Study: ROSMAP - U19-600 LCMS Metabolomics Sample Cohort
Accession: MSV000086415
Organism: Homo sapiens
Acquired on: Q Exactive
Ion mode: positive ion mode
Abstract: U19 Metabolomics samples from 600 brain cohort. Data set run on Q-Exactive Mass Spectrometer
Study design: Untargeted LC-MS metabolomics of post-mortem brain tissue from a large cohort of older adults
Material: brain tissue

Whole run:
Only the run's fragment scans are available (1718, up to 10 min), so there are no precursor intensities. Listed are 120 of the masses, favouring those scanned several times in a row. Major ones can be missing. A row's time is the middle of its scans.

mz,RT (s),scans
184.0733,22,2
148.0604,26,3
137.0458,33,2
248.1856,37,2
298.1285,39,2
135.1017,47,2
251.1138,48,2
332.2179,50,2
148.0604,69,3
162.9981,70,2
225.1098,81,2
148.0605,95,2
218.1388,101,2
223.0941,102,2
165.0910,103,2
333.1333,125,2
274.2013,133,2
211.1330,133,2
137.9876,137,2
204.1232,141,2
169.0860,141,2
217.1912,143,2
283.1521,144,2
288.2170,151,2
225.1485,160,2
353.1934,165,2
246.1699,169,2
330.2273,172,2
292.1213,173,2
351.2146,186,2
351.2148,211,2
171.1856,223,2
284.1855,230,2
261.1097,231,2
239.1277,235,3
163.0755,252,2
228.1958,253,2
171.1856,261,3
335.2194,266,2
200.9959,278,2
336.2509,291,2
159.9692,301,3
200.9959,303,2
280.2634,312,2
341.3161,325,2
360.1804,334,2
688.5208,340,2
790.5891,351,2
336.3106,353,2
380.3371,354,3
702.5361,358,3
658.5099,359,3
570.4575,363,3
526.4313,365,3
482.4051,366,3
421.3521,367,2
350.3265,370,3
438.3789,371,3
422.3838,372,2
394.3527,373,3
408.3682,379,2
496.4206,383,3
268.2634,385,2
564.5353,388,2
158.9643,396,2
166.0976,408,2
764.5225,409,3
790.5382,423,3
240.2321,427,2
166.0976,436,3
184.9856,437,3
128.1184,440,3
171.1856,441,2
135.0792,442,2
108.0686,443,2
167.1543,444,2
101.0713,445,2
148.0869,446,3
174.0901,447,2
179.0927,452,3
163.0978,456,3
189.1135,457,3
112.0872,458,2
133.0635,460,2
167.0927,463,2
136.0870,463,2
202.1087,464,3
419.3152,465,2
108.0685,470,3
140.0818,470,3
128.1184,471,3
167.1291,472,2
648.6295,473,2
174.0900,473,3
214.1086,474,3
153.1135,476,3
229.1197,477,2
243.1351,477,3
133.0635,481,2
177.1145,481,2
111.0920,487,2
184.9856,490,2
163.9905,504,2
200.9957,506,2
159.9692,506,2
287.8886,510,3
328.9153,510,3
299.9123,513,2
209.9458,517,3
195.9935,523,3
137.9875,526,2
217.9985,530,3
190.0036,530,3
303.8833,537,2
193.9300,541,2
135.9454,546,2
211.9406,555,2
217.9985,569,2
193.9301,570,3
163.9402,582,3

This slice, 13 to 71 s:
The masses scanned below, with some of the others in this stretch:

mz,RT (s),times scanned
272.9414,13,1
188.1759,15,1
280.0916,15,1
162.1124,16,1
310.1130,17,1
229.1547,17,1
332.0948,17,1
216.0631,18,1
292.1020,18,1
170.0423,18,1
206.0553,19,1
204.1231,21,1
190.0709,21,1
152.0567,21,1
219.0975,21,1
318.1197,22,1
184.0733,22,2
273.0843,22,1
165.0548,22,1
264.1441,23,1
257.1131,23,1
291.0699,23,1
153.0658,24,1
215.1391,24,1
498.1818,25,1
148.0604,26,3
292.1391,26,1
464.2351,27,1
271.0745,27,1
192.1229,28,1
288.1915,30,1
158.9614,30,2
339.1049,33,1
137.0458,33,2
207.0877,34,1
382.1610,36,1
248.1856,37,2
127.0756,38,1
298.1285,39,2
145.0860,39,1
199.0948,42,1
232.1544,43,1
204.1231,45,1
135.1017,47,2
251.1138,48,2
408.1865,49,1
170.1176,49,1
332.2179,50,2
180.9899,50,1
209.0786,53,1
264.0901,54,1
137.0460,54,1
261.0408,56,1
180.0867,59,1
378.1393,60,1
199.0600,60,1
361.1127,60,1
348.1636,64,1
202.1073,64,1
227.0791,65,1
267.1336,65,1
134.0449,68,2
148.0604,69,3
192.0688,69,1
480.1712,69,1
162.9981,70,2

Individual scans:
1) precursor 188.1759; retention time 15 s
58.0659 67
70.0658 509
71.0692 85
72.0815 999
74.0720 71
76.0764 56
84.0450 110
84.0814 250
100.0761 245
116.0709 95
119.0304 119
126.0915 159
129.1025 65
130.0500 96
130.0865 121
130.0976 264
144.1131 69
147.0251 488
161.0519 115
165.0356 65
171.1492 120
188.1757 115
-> [M+H]+ of C9H21N3O; best candidate, uncertain: N1-Acetylspermidine, CC(=O)NCCCNCCCCN. Confidence 0.56.
Annotated peaks: m/z 188.1757 C9H22N3O+ (precursor); m/z 171.1492 C9H19N2O+ (NH3 lost); m/z 144.1131 C6H14N3O+ (C3H8 lost); m/z 130.0976 C5H12N3O+ (C4H10 lost); m/z 129.1025 C6H13N2O+ (C3H9N lost); m/z 100.0761 C5H10NO+ (C4H12N2 lost); m/z 84.0814 C5H10N+; m/z 84.0450 C4H6NO+; m/z 76.0764 C3H10NO+; m/z 72.0815 C4H10N+; m/z 70.0658 C4H8N+; m/z 58.0659 C3H8N+
Structure candidates for C9H21N3O [M+H]+, most likely first: N1-Acetylspermidine, CC(=O)NCCCNCCCCN: 0.56; N8-Acetylspermidine, CC(=O)NCCCCNCCCN: 0.03; other: 0.41

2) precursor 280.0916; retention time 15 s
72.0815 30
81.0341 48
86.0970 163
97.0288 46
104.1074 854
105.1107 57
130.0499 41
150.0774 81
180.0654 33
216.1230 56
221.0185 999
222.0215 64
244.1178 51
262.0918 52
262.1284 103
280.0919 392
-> Likely Glycero-3-phosphocholine, C[N+](C)(C)CCOP(=O)([O-])OCC(O)CO (C8H20NO6P, [M+Na]+). Confidence 0.80.
Annotated peaks: m/z 280.0919 C8H20NNaO6P+ (precursor); m/z 221.0185 C5H11NaO6P+ (piece *CCOP(=O)([O-])OCC(O)CO); m/z 130.0499 C5H8NO3+; m/z 104.1074 C5H14NO+ choline; m/z 97.0288 C5H5O2+; m/z 86.0970 C5H12N+; m/z 81.0341 C5H5O+
Structure candidates for C8H20NO6P [M+Na]+, most likely first: Glycero-3-phosphocholine, C[N+](C)(C)CCOP(=O)([O-])OCC(O)CO: 0.80; other: 0.20

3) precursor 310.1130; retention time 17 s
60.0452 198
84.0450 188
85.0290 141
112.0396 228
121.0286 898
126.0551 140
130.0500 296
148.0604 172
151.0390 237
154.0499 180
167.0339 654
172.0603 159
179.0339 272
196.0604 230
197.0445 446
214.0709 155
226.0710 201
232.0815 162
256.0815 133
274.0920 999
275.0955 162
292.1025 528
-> N-acetylneuraminate, C11H19NO9, [M+H]+, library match (level 2). SMILES CC(=O)NC1C(O)CC(O)(C(=O)O)OC1C(O)C(O)CO Ambiguous: Aceneuramic acid (CC(=O)NC(C(O)CC(=O)C(=O)O)C(O)C(O)C(O)CO) fits too.
Annotated peaks: m/z 292.1025 C11H18NO8+ (H2O lost); m/z 274.0920 C11H16NO7+ (2 H2O lost); m/z 256.0815 C11H14NO6+ (3 H2O lost); m/z 232.0815 C9H14NO6+ (C2H6O3 lost); m/z 226.0710 C10H12NO5+; m/z 214.0709 C9H12NO5+; m/z 197.0445 C9H9O5+; m/z 196.0604 C9H10NO4+; m/z 179.0339 C9H7O4+; m/z 172.0603 C7H10NO4+; m/z 167.0339 C8H7O4+; m/z 154.0499 C7H8NO3+; m/z 151.0390 C8H7O3+; m/z 130.0500 C5H8NO3+; m/z 126.0551 C6H8NO2+; m/z 121.0286 C7H5O2+; m/z 112.0396 C5H6NO2+; m/z 85.0290 C4H5O2+; m/z 84.0450 C4H6NO+; m/z 60.0452 C2H6NO+

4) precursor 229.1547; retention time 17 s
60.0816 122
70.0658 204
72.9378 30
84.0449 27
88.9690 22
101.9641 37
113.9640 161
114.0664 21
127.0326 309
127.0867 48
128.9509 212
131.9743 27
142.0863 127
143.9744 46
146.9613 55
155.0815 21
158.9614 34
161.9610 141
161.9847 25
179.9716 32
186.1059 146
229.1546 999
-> Ion formula probably C11H21N2O3+. A better scan would help confirm this.

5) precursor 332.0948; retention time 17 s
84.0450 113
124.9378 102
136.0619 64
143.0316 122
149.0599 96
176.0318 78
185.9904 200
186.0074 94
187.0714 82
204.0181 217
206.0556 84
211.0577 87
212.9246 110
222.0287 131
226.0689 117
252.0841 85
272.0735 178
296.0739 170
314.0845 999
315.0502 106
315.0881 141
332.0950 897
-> Elutes with scan 3, and the two masses fit one molecule, C11H19NO9, as [M+H]+ there and [M+Na]+ here. [M+Na]+ of C11H19NO9; probably N-acetylneuraminate, CC(=O)NC1C(O)CC(O)(C(=O)O)OC1C(O)C(O)CO or a near isomer. Confidence 0.74.
Annotated peaks: m/z 332.0950 C11H19NNaO9+ (precursor); m/z 314.0845 C11H17NNaO8+ (H2O lost); m/z 252.0841 C10H15NNaO5+ (CH4O4 lost); m/z 226.0689 C8H13NNaO5+; m/z 211.0577 C8H12NaO5+; m/z 149.0599 C9H9O2+; m/z 143.0316 C4H8NaO4+; m/z 84.0450 C4H6NO+
Structure candidates for C11H19NO9 [M+Na]+, most likely first: N-acetylneuraminate, CC(=O)NC1C(O)CC(O)(C(=O)O)OC1C(O)C(O)CO: 0.35; CC(=O)NC(O)(CC(=O)C(=O)O)CC(O)C(O)C(O)CO: 0.06; CC(=O)NC1CC(O)(C(=O)O)OC(C(O)C(O)CO)C1O: 0.06; CC(=O)N(O)C1C(O)CC(O)(C(=O)O)OC1CC(O)CO: 0.06; other: 0.47

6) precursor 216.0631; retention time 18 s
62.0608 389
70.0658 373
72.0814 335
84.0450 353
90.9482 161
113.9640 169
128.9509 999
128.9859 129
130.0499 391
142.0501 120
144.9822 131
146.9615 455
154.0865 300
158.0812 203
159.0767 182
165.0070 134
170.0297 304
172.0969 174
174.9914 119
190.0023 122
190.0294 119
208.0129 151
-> Ion formula probably C5H15NO6P+. A better scan would help confirm this. Some main peaks are unassigned, so the spectrum may be mixed.

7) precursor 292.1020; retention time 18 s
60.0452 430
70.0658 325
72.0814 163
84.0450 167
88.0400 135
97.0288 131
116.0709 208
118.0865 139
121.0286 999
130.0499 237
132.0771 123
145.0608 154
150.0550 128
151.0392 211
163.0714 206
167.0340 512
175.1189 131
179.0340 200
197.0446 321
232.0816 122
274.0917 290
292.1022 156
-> Comes out with scan 3, and together they fit one molecule, C11H19NO9, as [M+H]+ there and [M+H-H2O]+ here. So this ion is probably C11H18NO8+.
Annotated peaks: m/z 292.1022 C11H18NO8+ (precursor); m/z 274.0917 C11H16NO7+ (H2O lost); m/z 232.0816 C9H14NO6+ (C2H4O2 lost); m/z 197.0446 C9H9O5+; m/z 179.0340 C9H7O4+; m/z 167.0340 C8H7O4+; m/z 151.0392 C8H7O3+; m/z 150.0550 C8H8NO2+; m/z 130.0499 C5H8NO3+; m/z 121.0286 C7H5O2+; m/z 118.0865 C5H12NO2+; m/z 116.0709 C5H10NO2+; m/z 97.0288 C5H5O2+; m/z 88.0400 C3H6NO2+; m/z 84.0450 C4H6NO+; m/z 72.0814 C4H10N+; m/z 70.0658 C4H8N+; m/z 60.0452 C2H6NO+

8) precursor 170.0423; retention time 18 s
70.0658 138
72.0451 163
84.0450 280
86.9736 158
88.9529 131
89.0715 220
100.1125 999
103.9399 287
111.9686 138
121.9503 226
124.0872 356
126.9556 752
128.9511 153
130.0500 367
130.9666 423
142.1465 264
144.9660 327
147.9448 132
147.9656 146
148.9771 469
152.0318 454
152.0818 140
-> C5H9NNaO4+; most likely C5H9NO4 as [M+Na]+. No structure assigned. Some main peaks are unassigned, so the spectrum may be mixed.

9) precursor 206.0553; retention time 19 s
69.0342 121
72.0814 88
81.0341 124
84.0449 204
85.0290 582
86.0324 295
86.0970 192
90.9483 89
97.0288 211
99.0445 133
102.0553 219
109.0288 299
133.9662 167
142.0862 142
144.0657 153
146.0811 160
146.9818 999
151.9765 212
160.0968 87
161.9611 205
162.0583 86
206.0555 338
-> Ion formula probably C5H14NNaO4P+. A better scan would help confirm this.

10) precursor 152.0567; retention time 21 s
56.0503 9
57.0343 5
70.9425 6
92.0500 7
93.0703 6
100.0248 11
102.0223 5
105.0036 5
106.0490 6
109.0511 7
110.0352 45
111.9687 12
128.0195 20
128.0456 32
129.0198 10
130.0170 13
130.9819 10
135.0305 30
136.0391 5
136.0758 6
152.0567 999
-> Composition C5H6N5O+; not identified further.

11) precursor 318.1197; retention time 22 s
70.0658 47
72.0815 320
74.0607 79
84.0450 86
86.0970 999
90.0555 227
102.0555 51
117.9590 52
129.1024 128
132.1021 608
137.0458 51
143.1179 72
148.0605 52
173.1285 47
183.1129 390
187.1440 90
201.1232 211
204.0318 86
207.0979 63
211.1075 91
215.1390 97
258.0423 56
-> Low-mass fragments fit 148.0605 C5H10NO4+, 143.1179 C7H15N2O+, 137.0458 C5H5N4O+, 132.1021 C6H14NO2+, 129.1024 C6H13N2O+, 102.0555 C4H8NO2+, 90.0555 C3H8NO2+, 86.0970 C5H12N+, 84.0450 C4H6NO+. Tentative formulas, best first: C14H16N5O4+ 0.38.

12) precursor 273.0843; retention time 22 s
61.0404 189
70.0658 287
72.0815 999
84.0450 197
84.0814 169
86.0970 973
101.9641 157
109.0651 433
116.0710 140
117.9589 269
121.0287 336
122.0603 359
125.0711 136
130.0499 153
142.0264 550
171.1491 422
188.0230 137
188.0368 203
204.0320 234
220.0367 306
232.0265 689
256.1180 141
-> Low-mass fragments fit 130.0499 C5H8NO3+, 125.0711 C6H9N2O+, 122.0603 C7H8NO+, 116.0710 C5H10NO2+, 109.0651 C7H9O+, 86.0970 C5H12N+, 84.0814 C5H10N+, 84.0450 C4H6NO+.

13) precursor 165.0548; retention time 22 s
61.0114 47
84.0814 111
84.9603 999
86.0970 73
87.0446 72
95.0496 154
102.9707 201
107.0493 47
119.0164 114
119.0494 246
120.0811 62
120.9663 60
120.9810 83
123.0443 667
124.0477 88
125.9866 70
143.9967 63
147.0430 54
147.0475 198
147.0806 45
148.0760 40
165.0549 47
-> Neutral losses: C2H2O to 123.0443, CH2O2 to 119.0494. Low-mass fragments fit 123.0443 C7H7O2+, 95.0496 C6H7O+, 87.0446 C4H7O2+, 86.0970 C5H12N+.

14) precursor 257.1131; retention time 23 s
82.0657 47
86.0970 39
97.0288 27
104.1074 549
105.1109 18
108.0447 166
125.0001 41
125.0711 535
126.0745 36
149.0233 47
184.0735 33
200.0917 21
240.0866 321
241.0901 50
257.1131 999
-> [M+H]+ of C11H16N2O5; best candidate, uncertain: 1-(beta-Ribofuranosyl)-1,4-dihydronicotinamide, NC(=O)C1=CN(C2OC(CO)C(O)C2O)C=CC1. Confidence 0.53.
Annotated peaks: m/z 257.1131 C11H17N2O5+ (precursor); m/z 240.0866 C11H14NO5+ (NH3 lost); m/z 149.0233 C8H5O3+; m/z 125.0711 C6H9N2O+; m/z 108.0447 C6H6NO+; m/z 104.1074 C5H14NO+; m/z 97.0288 C5H5O2+; m/z 86.0970 C5H12N+; m/z 82.0657 C5H8N+
Structure candidates for C11H16N2O5 [M+H]+, most likely first: 1-(beta-Ribofuranosyl)-1,4-dihydronicotinamide, NC(=O)C1=CN(C2OC(CO)C(O)C2O)C=CC1: 0.53; O=C(NC1OC(CO)C(O)C1O)C1=CN=CCC1: 0.04; other: 0.43

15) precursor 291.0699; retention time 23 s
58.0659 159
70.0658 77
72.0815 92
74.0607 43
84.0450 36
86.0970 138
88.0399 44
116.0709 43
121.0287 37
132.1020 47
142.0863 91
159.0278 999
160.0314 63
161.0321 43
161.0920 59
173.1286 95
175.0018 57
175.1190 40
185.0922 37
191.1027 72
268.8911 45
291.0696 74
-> Ion formula probably C10H12N4NaO5+. Confidence 0.53.
Annotated peaks: m/z 291.0696 C10H12N4NaO5+ (precursor); m/z 159.0278 C5H4N4NaO+; m/z 142.0863 C7H12NO2+; m/z 116.0709 C5H10NO2+; m/z 88.0399 C3H6NO2+; m/z 74.0607 C3H8NO+; m/z 72.0815 C4H10N+; m/z 70.0658 C4H8N+; m/z 58.0659 C3H8N+
Structure candidates for C10H12N4O5 [M+Na]+, most likely first: Inosine, O=c1nc[nH]c2c1ncn2C1OC(CO)C(O)C1O: 0.35; other: 0.65

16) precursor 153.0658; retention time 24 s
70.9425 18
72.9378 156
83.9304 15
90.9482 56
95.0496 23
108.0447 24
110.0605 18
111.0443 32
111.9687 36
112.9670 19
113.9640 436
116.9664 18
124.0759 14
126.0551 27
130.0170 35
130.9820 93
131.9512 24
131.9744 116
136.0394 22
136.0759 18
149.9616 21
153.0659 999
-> C7H9N2O2+; most likely C7H8N2O2 as [M+H]+. No structure assigned.

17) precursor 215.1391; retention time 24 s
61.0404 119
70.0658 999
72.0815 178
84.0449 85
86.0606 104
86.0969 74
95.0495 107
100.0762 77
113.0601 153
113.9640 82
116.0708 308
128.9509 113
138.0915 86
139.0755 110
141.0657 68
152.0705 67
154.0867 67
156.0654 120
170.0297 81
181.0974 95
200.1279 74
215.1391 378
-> C10H19N2O3+; most likely C10H18N2O3 as [M+H]+. No structure assigned. Confidence 0.82.
Annotated peaks: m/z 215.1391 C10H19N2O3+ (precursor); m/z 181.0974 C9H13N2O2+; m/z 156.0654 C7H10NO3+ (C3H9N lost); m/z 154.0867 C8H12NO2+ (C2H7NO lost); m/z 152.0705 C8H10NO2+; m/z 141.0657 C6H9N2O2+ (C4H10O lost); m/z 139.0755 C8H11O2+ (C2H8N2O lost); m/z 138.0915 C8H12NO+ (C2H7NO2 lost); m/z 116.0708 C5H10NO2+ (C5H9NO lost); m/z 113.0601 C6H9O2+; m/z 100.0762 C5H10NO+; m/z 95.0495 C6H7O+; m/z 86.0969 C5H12N+; m/z 86.0606 C4H8NO+; m/z 84.0449 C4H6NO+; m/z 72.0815 C4H10N+; m/z 70.0658 C4H8N+

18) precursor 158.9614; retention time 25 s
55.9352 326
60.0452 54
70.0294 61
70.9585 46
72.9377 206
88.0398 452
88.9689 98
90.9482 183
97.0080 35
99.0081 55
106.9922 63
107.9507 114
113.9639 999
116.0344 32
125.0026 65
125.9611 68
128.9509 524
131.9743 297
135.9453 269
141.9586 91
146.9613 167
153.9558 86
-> Reads as salt cluster ion. Confidence 0.80.

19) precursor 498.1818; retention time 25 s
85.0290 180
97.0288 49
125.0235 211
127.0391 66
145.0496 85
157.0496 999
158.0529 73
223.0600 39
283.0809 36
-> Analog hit: Orcinol gentiobioside | Cc1cc(O)cc(OC2OC(COC3OC(CO)C(O)C(O)C3O)C(O)C(O)C2O)c1 | [M+NH4]+ | delta +31.9898 | +O2. So [M+NH4]+ of C19H28O14. The link is tentative.
Annotated peaks: m/z 223.0600 C11H11O5+; m/z 157.0496 C7H9O4+; m/z 145.0496 C6H9O4+; m/z 127.0391 C6H7O3+; m/z 97.0288 C5H5O2+; m/z 85.0290 C4H5O2+

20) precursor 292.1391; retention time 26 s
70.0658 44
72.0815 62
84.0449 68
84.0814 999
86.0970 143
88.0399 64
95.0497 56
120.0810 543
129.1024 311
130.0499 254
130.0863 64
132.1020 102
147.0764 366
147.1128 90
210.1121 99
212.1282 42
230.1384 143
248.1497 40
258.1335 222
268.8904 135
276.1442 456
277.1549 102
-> Composition C12H22NO7+; not identified further. Confidence 0.92.
Annotated peaks: m/z 248.1497 C11H22NO5+ (CO2 lost); m/z 230.1384 C11H20NO4+ (CH2O3 lost); m/z 212.1282 C11H18NO3+ (CH4O4 lost); m/z 210.1121 C11H16NO3+; m/z 132.1020 C6H14NO2+; m/z 130.0863 C6H12NO2+; m/z 130.0499 C5H8NO3+; m/z 120.0810 C8H10N+; m/z 95.0497 C6H7O+; m/z 88.0399 C3H6NO2+; m/z 86.0970 C5H12N+; m/z 84.0814 C5H10N+; m/z 84.0449 C4H6NO+; m/z 72.0815 C4H10N+; m/z 70.0658 C4H8N+

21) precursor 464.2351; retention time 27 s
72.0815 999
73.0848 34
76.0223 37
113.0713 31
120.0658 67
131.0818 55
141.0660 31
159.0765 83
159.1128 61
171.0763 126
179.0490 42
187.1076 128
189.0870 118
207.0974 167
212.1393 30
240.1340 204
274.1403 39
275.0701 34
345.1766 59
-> C18H34N5O9+; most likely C18H33N5O9 as [M+H]+. No structure assigned. Confidence 0.94. Class: Polypeptides.
Annotated peaks: m/z 345.1766 C14H25N4O6+; m/z 240.1340 C11H18N3O3+; m/z 207.0974 C7H15N2O5+; m/z 189.0870 C7H13N2O4+; m/z 187.1076 C8H15N2O3+; m/z 179.0490 C13H7O+; m/z 171.0763 C7H11N2O3+; m/z 159.1128 C7H15N2O2+; m/z 159.0765 C6H11N2O3+; m/z 131.0818 C5H11N2O2+; m/z 120.0658 C4H10NO3+; m/z 72.0815 C4H10N+
Structure candidates for C18H33N5O9 [M+H]+, most likely first: CC(N)C(=O)NC(CO)C(=O)NC(C(=O)NC(CO)C(=O)NC(C(=O)O)C(C)O)C(C)C (in silico): 0.12; other: 0.88

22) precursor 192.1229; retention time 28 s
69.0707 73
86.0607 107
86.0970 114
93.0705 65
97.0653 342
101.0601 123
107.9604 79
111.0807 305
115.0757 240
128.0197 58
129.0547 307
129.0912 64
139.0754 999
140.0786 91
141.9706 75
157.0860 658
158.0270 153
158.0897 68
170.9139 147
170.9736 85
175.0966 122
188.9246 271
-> C8H18NO4+; most likely C8H14O4 as [M+NH4]+. No structure assigned. Confidence 0.95.
Annotated peaks: m/z 175.0966 C8H15O4+ (NH3 lost); m/z 157.0860 C8H13O3+ (H2O + NH3 lost); m/z 139.0754 C8H11O2+ (2 H2O + NH3 lost); m/z 129.0912 C7H13O2+ (CH5NO2 lost); m/z 129.0547 C6H9O3+; m/z 115.0757 C6H11O2+ (C2H7NO2 lost); m/z 111.0807 C7H11O+; m/z 101.0601 C5H9O2+ (C3H9NO2 lost); m/z 97.0653 C6H9O+; m/z 93.0705 C7H9+; m/z 69.0707 C5H9+

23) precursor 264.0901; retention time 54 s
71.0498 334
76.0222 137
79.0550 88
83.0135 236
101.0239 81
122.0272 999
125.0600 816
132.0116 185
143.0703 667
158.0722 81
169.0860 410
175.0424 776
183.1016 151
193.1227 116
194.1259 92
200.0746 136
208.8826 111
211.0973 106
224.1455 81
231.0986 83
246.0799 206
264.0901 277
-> C10H18NO5S+; most likely C10H17NO5S as [M+H]+. No structure assigned. Confidence 0.96.
Annotated peaks: m/z 264.0901 C10H18NO5S+ (precursor); m/z 246.0799 C10H16NO4S+ (H2O lost); m/z 200.0746 C9H14NO2S+ (CH2O2 + H2O lost); m/z 183.1016 C10H15O3+ (H3NO2S lost); m/z 175.0424 C7H11O3S+ (C3H7NO2 lost); m/z 169.0860 C9H13O3+ (CH5NO2S lost); m/z 143.0703 C7H11O3+; m/z 132.0116 C4H6NO2S+; m/z 125.0600 C7H9O2+; m/z 122.0272 C3H8NO2S+; m/z 101.0239 C4H5O3+; m/z 83.0135 C4H3O2+; m/z 79.0550 C6H7+; m/z 76.0222 C2H6NS+; m/z 71.0498 C4H7O+

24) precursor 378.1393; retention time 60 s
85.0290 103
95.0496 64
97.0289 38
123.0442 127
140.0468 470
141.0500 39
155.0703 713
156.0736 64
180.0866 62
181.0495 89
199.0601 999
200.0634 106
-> [M+NH4]+ of C15H20O10: Glucosyringic acid, COc1cc(C(=O)O)cc(OC)c1OC1OC(CO)C(O)C(O)C1O, or an isomer much like it. Confidence 0.94.
Annotated peaks: m/z 199.0601 C9H11O5+; m/z 181.0495 C9H9O4+; m/z 180.0866 C6H14NO5+; m/z 155.0703 C8H11O3+; m/z 140.0468 C7H8O3+•; m/z 123.0442 C7H7O2+; m/z 95.0496 C6H7O+; m/z 85.0290 C4H5O2+
Structure candidates for C15H20O10 [M+NH4]+, most likely first: Glucosyringic acid, COc1cc(C(=O)O)cc(OC)c1OC1OC(CO)C(O)C(O)C1O: 0.40; Benzoic acid + 1O, 2MeO, O-Hex, COc1cc(C(=O)OC2OC(CO)C(O)C(O)C2O)cc(OC)c1O: 0.12; other: 0.48

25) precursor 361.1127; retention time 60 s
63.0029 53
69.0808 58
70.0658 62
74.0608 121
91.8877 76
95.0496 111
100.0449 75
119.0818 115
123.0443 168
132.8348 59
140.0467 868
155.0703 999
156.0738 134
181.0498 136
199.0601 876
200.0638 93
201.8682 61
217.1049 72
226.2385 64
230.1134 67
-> Appears at about the same time as scan 24, and the two masses fit one molecule, C15H20O10, as [M+NH4]+ there and [M+H]+ here. The ion is then C15H21O10+.
Annotated peaks: m/z 199.0601 C9H11O5+; m/z 181.0498 C9H9O4+; m/z 155.0703 C8H11O3+; m/z 140.0467 C7H8O3+•; m/z 123.0443 C7H7O2+; m/z 95.0496 C6H7O+
Structure candidates for C15H20O10 [M+H]+, most likely first: Benzoic acid + 1O, 2MeO, O-Hex, COc1cc(C(=O)OC2OC(CO)C(O)C(O)C2O)cc(OC)c1O: 0.29; Glucosyringic acid, COc1cc(C(=O)O)cc(OC)c1OC1OC(CO)C(O)C(O)C1O: 0.13; other: 0.58

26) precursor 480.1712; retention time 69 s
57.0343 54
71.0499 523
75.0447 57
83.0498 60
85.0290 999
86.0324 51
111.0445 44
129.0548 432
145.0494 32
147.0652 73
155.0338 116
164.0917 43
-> C19H30NO13+; most likely C19H26O13 as [M+NH4]+. No structure assigned. Confidence 0.99.
Annotated peaks: m/z 164.0917 C6H14NO4+; m/z 155.0338 C7H7O4+; m/z 147.0652 C6H11O4+; m/z 129.0548 C6H9O3+; m/z 111.0445 C6H7O2+; m/z 85.0290 C4H5O2+; m/z 83.0498 C5H7O+; m/z 75.0447 C3H7O2+; m/z 71.0499 C4H7O+; m/z 57.0343 C3H5O+

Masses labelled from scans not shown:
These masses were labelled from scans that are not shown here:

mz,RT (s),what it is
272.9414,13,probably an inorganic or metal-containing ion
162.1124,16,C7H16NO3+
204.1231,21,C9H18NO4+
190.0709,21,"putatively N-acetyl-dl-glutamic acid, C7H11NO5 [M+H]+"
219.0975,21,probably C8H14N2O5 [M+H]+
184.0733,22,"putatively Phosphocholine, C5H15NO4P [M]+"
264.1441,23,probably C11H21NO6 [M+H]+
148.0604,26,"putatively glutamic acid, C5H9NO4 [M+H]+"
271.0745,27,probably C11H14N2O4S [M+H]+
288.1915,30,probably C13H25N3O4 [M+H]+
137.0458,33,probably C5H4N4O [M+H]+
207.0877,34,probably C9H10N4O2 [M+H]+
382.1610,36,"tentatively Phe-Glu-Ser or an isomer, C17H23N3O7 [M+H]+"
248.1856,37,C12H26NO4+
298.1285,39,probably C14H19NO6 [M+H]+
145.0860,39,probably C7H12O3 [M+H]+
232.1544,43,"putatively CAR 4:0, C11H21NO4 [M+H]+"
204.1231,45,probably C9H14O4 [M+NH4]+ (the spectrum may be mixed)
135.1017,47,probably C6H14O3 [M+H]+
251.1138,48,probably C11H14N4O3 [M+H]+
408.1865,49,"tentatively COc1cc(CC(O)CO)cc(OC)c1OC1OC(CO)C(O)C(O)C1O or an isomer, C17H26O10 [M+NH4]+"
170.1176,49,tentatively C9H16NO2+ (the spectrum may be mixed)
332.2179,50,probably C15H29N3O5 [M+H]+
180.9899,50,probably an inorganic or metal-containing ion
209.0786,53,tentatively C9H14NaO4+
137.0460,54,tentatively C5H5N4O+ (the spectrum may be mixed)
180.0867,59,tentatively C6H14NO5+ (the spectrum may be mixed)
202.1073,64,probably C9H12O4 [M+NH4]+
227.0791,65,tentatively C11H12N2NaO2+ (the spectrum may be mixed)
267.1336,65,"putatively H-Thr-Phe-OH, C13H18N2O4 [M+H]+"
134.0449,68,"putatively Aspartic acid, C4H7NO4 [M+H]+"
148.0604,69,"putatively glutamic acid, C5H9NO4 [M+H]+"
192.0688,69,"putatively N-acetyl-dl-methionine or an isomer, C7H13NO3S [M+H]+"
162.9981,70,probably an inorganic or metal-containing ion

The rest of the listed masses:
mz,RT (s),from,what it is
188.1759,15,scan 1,"tentatively N1-Acetylspermidine, C9H21N3O [M+H]+"
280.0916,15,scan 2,"likely Glycero-3-phosphocholine, C8H20NO6P [M+Na]+"
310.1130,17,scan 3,"putatively N-acetylneuraminate or an isomer, C11H19NO9 [M+H]+"
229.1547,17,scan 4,tentatively C11H21N2O3+
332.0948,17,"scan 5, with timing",probably [M+Na]+ of the molecule that gives 310.1130 (putatively N-acetylneuraminate or an isomer)
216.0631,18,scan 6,tentatively C5H15NO6P+ (the spectrum may be mixed)
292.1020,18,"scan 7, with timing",probably [M+H-H2O]+ of the molecule that gives 310.1130 (putatively N-acetylneuraminate or an isomer)
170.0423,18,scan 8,probably C5H9NO4 [M+Na]+ (the spectrum may be mixed)
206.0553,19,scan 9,tentatively C5H14NNaO4P+
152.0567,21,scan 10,probably C5H6N5O+
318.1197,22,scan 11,unknown
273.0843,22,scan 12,unknown
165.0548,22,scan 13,unknown
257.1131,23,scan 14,"tentatively 1-(beta-Ribofuranosyl)-1,4-dihydronicotinamide, C11H16N2O5 [M+H]+"
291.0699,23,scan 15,tentatively C10H12N4NaO5+
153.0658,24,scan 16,probably C7H8N2O2 [M+H]+
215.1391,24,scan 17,probably C10H18N2O3 [M+H]+
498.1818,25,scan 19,probably C19H28O14 [M+NH4]+
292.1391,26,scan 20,C12H22NO7+
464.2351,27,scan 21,probably C18H33N5O9 [M+H]+
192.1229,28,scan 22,probably C8H14O4 [M+NH4]+
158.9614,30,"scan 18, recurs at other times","probably a salt cluster ion (perhaps background, or a peak's tail)"
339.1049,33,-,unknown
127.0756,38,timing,probably [M+H-H2O]+ of the molecule that gives 145.0860 (C7H12O3)
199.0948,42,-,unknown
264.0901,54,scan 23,probably C10H17NO5S [M+H]+
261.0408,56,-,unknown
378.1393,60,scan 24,"Glucosyringic acid or an isomer, C15H20O10 [M+NH4]+"
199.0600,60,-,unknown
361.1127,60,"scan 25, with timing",probably [M+H]+ of the molecule that gives 378.1393 (Glucosyringic acid or an isomer)
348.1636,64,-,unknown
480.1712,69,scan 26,probably C19H26O13 [M+NH4]+

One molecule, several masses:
- At 17 s, 3 masses probably come from one molecule, putatively N-acetylneuraminate or an isomer (C11H19NO9): 310.1130 [M+H]+, 332.0948 [M+Na]+ and 292.1020 [M+H-H2O]+.
- At 39 s, 2 masses probably come from one molecule, C7H12O3: 145.0860 [M+H]+ and 127.0756 [M+H-H2O]+.
- At 60 s, 2 masses probably come from one molecule, Glucosyringic acid or an isomer (C15H20O10): 378.1393 [M+NH4]+ and 361.1127 [M+H]+.